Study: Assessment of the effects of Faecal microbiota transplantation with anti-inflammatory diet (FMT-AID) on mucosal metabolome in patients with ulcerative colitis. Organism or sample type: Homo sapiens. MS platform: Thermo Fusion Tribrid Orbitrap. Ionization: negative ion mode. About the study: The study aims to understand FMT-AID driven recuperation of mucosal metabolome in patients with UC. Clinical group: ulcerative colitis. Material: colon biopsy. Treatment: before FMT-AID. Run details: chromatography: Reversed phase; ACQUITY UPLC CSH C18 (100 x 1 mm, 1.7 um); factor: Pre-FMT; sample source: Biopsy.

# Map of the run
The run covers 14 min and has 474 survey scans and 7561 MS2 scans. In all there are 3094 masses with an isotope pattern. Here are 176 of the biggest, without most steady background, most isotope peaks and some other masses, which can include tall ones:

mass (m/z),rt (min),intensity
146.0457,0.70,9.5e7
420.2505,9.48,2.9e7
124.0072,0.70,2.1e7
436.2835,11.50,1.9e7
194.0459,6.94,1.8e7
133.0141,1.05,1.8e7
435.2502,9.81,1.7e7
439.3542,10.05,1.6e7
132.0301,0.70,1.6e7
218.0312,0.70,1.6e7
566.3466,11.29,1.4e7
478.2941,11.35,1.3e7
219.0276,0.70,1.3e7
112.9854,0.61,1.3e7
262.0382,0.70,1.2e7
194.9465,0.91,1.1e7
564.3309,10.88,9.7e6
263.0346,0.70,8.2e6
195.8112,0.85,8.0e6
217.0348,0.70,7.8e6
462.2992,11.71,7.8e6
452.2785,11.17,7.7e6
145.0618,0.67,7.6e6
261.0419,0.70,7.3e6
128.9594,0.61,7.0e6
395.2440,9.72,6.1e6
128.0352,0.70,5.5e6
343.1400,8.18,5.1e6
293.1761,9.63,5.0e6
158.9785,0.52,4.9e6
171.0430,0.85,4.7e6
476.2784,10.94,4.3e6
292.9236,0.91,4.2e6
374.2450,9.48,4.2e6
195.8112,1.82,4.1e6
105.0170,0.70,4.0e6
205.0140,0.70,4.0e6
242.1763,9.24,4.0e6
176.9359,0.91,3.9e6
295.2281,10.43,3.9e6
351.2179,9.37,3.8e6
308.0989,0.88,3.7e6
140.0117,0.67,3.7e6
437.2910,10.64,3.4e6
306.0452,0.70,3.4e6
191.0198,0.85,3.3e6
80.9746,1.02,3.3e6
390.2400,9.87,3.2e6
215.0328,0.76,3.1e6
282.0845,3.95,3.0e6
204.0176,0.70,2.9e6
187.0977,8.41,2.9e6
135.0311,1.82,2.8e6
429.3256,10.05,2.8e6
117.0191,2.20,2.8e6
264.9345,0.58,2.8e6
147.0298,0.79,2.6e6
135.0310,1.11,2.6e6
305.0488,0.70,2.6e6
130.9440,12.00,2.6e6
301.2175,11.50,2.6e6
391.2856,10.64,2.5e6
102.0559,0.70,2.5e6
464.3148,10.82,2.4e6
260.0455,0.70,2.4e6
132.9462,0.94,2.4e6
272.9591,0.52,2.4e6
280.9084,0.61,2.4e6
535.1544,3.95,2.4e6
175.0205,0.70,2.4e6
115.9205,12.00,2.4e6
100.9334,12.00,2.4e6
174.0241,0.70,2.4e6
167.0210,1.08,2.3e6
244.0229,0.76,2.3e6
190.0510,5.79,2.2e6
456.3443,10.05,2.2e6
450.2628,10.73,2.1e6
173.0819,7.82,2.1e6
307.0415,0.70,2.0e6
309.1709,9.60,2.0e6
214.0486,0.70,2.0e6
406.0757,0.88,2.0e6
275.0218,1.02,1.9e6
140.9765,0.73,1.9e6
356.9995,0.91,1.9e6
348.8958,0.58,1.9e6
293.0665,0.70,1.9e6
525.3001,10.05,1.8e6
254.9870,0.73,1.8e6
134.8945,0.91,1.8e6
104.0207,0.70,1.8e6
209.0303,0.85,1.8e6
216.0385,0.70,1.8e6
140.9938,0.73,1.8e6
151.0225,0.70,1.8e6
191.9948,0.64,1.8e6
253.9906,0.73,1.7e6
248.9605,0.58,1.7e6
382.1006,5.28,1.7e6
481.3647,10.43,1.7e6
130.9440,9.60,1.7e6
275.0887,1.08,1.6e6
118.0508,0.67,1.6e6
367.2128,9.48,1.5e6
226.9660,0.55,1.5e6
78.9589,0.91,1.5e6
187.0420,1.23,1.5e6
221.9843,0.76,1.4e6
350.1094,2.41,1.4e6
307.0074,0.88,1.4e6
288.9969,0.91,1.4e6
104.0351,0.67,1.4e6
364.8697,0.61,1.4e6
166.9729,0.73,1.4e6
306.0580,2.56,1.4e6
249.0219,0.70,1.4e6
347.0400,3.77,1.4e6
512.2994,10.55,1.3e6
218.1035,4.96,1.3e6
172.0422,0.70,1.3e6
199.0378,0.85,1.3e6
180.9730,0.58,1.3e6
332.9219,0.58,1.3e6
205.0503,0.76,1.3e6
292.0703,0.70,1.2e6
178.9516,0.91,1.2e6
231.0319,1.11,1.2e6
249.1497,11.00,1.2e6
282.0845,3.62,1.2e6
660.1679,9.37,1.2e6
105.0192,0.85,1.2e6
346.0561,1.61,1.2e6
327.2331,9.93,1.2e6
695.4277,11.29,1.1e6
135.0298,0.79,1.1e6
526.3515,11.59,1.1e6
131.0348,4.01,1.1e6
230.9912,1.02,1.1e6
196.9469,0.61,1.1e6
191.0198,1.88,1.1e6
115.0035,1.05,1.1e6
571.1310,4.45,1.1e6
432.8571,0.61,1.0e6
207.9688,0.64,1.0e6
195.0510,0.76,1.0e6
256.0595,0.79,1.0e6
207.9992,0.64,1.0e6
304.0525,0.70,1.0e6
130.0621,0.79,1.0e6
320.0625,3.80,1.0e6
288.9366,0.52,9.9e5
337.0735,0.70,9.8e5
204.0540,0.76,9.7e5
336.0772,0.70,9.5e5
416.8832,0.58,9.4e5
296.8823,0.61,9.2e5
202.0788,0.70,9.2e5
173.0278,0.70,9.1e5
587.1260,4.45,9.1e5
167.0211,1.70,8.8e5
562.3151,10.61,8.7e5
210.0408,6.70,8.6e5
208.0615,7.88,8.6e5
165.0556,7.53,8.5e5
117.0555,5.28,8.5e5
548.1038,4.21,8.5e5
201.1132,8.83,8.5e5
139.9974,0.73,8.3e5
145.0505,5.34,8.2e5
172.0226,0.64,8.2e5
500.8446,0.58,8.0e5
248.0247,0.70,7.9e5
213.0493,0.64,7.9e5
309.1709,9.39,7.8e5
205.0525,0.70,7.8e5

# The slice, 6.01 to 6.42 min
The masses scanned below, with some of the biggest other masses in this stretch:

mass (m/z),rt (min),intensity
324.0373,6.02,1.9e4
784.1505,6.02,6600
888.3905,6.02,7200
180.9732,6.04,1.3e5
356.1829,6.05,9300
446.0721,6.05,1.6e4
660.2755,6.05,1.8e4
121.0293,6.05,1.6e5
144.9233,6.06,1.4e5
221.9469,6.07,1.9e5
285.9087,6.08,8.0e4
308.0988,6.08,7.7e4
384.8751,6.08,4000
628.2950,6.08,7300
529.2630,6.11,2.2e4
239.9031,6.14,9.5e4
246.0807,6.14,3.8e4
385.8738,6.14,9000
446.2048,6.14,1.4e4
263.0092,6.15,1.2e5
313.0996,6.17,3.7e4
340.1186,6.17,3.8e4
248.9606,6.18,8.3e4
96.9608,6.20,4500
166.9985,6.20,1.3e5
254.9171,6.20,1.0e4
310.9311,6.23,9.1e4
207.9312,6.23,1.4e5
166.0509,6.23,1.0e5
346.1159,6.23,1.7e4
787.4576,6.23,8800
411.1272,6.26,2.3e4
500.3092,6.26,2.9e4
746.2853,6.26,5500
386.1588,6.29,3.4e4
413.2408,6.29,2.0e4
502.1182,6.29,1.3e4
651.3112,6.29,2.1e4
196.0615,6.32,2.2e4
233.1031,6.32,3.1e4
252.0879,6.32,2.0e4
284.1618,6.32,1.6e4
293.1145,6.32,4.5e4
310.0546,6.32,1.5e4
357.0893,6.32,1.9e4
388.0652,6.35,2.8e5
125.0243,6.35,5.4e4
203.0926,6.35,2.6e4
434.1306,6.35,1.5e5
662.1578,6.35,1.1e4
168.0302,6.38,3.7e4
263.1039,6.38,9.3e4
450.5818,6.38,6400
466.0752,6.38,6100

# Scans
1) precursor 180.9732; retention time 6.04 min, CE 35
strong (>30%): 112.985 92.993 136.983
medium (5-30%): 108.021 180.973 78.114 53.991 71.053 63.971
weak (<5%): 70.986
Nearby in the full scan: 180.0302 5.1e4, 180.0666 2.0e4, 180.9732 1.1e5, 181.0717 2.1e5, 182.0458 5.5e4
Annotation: [M-H+HCOONa]- of C2HF3O2; best candidate, uncertain: Trifluoroacetic acid, O=C(O)C(F)(F)F. Another ion of the same compound would help confirm this. The spectrum may be mixed.
Fragment ions: 180.973 = C3HF3NaO4- (precursor); 136.983 = C2HF3NaO2- (CO2 lost); 112.985 = C2F3O2- (CHNaO2 lost)

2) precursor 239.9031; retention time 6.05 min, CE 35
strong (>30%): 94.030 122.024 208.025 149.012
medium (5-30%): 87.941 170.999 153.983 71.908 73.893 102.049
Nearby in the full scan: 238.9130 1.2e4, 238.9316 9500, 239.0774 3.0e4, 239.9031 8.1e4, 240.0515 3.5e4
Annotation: Reads as iron adduct ion (FeC3H4O7S-). A better scan would help confirm this.

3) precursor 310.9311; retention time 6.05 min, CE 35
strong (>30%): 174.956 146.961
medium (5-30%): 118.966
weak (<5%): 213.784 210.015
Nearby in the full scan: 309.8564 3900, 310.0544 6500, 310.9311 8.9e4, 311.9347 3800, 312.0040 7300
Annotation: Reads as inorganic or metal-containing ion.

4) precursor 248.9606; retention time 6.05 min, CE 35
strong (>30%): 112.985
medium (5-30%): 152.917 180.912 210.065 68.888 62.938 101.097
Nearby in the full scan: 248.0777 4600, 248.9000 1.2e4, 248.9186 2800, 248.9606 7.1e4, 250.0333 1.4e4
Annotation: Reads as inorganic or metal-containing ion. A better scan would help confirm this.

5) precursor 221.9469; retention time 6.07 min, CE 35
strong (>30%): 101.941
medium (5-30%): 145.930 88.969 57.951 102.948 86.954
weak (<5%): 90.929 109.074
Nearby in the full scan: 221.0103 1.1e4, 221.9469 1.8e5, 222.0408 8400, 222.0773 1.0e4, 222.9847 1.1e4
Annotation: Reads as inorganic or metal-containing ion.

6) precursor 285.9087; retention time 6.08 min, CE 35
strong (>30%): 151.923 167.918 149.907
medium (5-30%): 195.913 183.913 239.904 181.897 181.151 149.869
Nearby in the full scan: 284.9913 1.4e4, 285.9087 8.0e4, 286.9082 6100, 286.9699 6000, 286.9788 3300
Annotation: Reads as inorganic or metal-containing ion.

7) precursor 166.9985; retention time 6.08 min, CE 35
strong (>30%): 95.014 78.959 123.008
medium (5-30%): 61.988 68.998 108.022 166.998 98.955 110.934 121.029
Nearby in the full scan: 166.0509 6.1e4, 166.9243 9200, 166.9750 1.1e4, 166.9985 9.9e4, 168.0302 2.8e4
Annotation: Tentative composition C7H3O5-. This spectrum alone may not be enough to confirm it.
Fragment ions: 166.998 = C7H3O5- (precursor); 95.014 = C5H3O2- (C2O3 lost); 68.998 = C3HO2- (C4H2O3 lost)

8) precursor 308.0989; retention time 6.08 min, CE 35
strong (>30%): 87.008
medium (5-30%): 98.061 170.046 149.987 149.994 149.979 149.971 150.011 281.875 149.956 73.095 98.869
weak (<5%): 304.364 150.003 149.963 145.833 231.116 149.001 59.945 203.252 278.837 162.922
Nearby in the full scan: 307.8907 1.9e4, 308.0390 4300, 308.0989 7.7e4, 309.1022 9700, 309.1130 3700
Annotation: [M-H]- of C11H19NO9; best candidate, uncertain: N-acetylneuraminate, CC(=O)NC1C(O)CC(O)(C(=O)O)OC1C(O)C(O)CO.
Fragment ions: 170.046 = C7H8NO4- (C4H10O5 lost); 98.061 = C5H8NO-; 87.008 = C3H3O3-
Possible structures for C11H19NO9 [M-H]- (probability): N-acetylneuraminate, CC(=O)NC1C(O)CC(O)(C(=O)O)OC1C(O)C(O)CO (0.66); Aceneuramic acid, CC(=O)NC(C(O)CC(=O)C(=O)O)C(O)C(O)C(O)CO (0.06); not listed (0.28)

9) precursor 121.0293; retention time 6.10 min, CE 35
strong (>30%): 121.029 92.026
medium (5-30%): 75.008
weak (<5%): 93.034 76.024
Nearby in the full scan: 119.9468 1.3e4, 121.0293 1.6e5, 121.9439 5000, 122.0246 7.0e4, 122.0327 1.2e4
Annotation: Tentatively 4-hydroxybenzaldehyde, O=Cc1ccc(O)cc1 or a related isomer (C7H6O2, [M-H]-).
Fragment ions: 121.029 = C7H5O2- (precursor); 93.034 = C6H5O- (CO lost); 92.026 = C6H4O-•
Possible structures for C7H6O2 [M-H]- (probability): 4-hydroxybenzaldehyde, O=Cc1ccc(O)cc1 (0.50); 3-Hydroxybenzaldehyde, O=Cc1cccc(O)c1 (0.18); 3-(hydroxymethylidene)cyclopenta-1,4-diene-1-carbaldehyde, O=CC1=CC(=CO)C=C1 (0.04); not listed (0.28)

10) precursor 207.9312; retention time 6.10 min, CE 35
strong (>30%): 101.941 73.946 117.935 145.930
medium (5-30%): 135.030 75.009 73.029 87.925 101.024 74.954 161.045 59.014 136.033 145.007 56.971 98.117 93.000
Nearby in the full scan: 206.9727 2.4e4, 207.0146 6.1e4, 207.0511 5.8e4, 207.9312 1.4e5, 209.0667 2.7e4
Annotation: Reads as inorganic or metal-containing ion.

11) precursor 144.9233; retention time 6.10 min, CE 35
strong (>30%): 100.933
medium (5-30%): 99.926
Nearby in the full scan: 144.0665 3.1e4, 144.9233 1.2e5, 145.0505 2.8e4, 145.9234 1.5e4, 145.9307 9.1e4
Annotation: Reads as inorganic or metal-containing ion.

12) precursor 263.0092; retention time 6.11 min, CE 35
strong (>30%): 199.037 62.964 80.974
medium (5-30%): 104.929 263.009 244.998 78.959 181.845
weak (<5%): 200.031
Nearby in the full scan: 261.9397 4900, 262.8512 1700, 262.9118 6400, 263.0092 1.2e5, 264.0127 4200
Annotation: Tentative composition C5H13O8P2-.
Fragment ions: 263.009 = C5H13O8P2- (precursor); 244.998 = C5H11O7P2- (H2O lost); 80.974 = H2O3P- (C5H11O5P lost); 78.959 = O3P- (C5H13O5P lost)

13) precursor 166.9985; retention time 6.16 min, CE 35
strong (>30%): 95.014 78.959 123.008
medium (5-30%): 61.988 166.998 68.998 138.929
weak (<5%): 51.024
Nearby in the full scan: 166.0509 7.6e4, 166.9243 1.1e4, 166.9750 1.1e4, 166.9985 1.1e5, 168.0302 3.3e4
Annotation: Composition C7H3O5-; not identified further.
Fragment ions: 166.998 = C7H3O5- (precursor); 95.014 = C5H3O2- (C2O3 lost); 68.998 = C3HO2- (C4H2O3 lost); 51.024 = C4H3- (C3O5 lost)

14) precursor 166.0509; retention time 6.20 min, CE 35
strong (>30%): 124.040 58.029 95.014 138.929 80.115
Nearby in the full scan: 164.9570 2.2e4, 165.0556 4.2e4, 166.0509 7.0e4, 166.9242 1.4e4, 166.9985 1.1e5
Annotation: Likely formula C8H9NO3 ([M-H]-, ion C8H8NO3-).
Fragment ions: 124.040 = C6H6NO2- (C2H2O lost); 95.014 = C5H3O2- (C3H5NO lost); 58.029 = C2H4NO- (C6H4O2 lost)

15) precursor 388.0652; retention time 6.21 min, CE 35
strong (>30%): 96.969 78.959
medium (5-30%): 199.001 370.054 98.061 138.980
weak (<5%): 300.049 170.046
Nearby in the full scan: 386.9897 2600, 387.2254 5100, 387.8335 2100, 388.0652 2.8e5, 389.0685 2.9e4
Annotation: Composition C11H19NO12P-; not identified further. Likely class: Organooxygen compounds.
Fragment ions: 370.054 = C11H17NO11P- (H2O lost); 199.001 = C4H8O7P- (C7H11NO5 lost); 138.980 = C2H4O5P-; 98.061 = C5H8NO-; 96.969 = H2O4P-; 78.959 = O3P-

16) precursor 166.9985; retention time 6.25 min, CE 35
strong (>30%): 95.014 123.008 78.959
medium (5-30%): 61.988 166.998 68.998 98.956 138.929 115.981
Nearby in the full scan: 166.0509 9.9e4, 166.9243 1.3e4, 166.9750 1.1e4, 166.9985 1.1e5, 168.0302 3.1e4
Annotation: Composition C7H3O5-; not identified further.
Fragment ions: 166.998 = C7H3O5- (precursor); 95.014 = C5H3O2- (C2O3 lost); 68.998 = C3HO2- (C4H2O3 lost)

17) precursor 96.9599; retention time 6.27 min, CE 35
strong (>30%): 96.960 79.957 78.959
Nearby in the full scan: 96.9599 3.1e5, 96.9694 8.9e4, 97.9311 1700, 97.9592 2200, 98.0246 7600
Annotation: Composition HO4S-; not identified further. May be an in-source fragment.

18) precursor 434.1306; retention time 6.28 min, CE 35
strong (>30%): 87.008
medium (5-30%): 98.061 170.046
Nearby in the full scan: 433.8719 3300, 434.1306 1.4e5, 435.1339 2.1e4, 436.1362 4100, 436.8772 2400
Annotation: Tentative composition C17H24NO12-.
Fragment ions: 170.046 = C7H8NO4-; 98.061 = C5H8NO-; 87.008 = C3H3O3-
Possible structures for C17H25NO12 [M-H]- (probability): CC(=O)NC1C(O)CC(O)(C(=O)O)OC1C(OC(C)=O)C(COC(C)=O)OC(C)=O (0.33); not listed (0.67)

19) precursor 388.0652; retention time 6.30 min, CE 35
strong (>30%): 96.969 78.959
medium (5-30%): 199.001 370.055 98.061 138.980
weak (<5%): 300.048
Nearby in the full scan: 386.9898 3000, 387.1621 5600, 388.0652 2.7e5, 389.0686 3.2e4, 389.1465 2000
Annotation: Composition C11H19NO12P-; not identified further. Likely class: Organooxygen compounds.
Fragment ions: 300.048 = C8H15NO9P- (C3H4O3 lost); 199.001 = C4H8O7P- (C7H11NO5 lost); 138.980 = C2H4O5P-; 98.061 = C5H8NO-; 96.969 = H2O4P-; 78.959 = O3P-

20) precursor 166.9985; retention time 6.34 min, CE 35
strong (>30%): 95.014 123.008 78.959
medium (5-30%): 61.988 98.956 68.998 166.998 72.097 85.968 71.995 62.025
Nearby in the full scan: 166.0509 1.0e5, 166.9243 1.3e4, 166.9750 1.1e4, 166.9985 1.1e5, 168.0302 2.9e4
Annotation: Composition C7H3O5-; not identified further. A better scan would help confirm this.
Fragment ions: 166.998 = C7H3O5- (precursor); 95.014 = C5H3O2- (C2O3 lost); 68.998 = C3HO2- (C4H2O3 lost)

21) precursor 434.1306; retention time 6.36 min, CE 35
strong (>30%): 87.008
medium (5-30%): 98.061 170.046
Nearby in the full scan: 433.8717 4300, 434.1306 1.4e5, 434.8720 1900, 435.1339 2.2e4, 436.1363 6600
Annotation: Tentative composition C17H24NO12-.
Fragment ions: 170.046 = C7H8NO4-; 98.061 = C5H8NO-; 87.008 = C3H3O3-
Possible structures for C17H25NO12 [M-H]- (probability): CC(=O)NC1C(O)CC(O)(C(=O)O)OC1C(OC(C)=O)C(COC(C)=O)OC(C)=O (0.33); not listed (0.67)

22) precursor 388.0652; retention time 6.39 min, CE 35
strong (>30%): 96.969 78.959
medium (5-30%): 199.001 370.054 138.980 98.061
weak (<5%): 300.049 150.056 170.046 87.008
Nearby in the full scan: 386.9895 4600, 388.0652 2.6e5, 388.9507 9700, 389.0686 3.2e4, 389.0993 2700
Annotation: Composition C11H19NO12P-; not identified further. Likely class: Organooxygen compounds.
Fragment ions: 370.054 = C11H17NO11P- (H2O lost); 300.049 = C8H15NO9P- (C3H4O3 lost); 199.001 = C4H8O7P- (C7H11NO5 lost); 150.056 = C8H8NO2-; 138.980 = C2H4O5P-; 98.061 = C5H8NO-; 96.969 = H2O4P-; 78.959 = O3P-

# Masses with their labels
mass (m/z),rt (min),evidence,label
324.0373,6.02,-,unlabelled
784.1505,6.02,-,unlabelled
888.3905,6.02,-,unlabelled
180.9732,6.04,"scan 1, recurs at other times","tentatively Trifluoroacetic acid, C2HF3O2 [M-H+HCOONa]- (the spectrum may be mixed), usually a lab contaminant (perhaps background, or a peak's tail)"
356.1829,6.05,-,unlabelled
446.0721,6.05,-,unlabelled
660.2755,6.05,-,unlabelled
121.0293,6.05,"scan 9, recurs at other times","tentatively 4-hydroxybenzaldehyde or an isomer, C7H6O2 [M-H]- (perhaps background, or a peak's tail)"
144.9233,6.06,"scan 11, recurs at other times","probably an inorganic or metal-containing ion (perhaps background, or a peak's tail)"
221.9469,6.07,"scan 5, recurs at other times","probably an inorganic or metal-containing ion (perhaps background, or a peak's tail)"
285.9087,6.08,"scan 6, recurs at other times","probably an inorganic or metal-containing ion (perhaps background, or a peak's tail)"
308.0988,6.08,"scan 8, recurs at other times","tentatively N-acetylneuraminate, C11H19NO9 [M-H]- (perhaps background, or a peak's tail)"
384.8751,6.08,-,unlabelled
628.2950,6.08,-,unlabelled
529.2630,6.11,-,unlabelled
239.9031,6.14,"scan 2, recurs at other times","probably an iron adduct ion (perhaps background, or a peak's tail)"
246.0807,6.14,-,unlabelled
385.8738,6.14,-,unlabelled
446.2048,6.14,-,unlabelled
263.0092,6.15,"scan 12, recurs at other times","tentatively C5H13O8P2- (perhaps background, or a peak's tail)"
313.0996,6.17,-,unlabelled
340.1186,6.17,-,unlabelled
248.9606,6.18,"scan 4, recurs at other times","probably an inorganic or metal-containing ion (perhaps background, or a peak's tail)"
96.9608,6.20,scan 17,probably HO4S-
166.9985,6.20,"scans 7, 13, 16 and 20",tentatively C7H3O5-
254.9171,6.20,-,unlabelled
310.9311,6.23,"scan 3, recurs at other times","probably an inorganic or metal-containing ion (perhaps background, or a peak's tail)"
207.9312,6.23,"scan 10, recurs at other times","probably an inorganic or metal-containing ion (perhaps background, or a peak's tail)"
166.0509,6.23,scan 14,probably C8H9NO3 [M-H]-
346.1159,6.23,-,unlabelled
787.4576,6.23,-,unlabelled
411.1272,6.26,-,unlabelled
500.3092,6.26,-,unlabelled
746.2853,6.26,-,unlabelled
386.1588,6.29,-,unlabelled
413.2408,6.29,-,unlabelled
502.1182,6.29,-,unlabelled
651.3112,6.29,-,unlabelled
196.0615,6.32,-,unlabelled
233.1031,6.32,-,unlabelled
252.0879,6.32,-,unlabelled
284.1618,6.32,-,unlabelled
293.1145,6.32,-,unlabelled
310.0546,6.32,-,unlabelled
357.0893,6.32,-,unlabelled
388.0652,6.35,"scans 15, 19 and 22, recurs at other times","C11H19NO12P- (perhaps background, or a peak's tail)"
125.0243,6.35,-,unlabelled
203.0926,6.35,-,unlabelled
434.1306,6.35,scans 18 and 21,tentatively C17H24NO12-
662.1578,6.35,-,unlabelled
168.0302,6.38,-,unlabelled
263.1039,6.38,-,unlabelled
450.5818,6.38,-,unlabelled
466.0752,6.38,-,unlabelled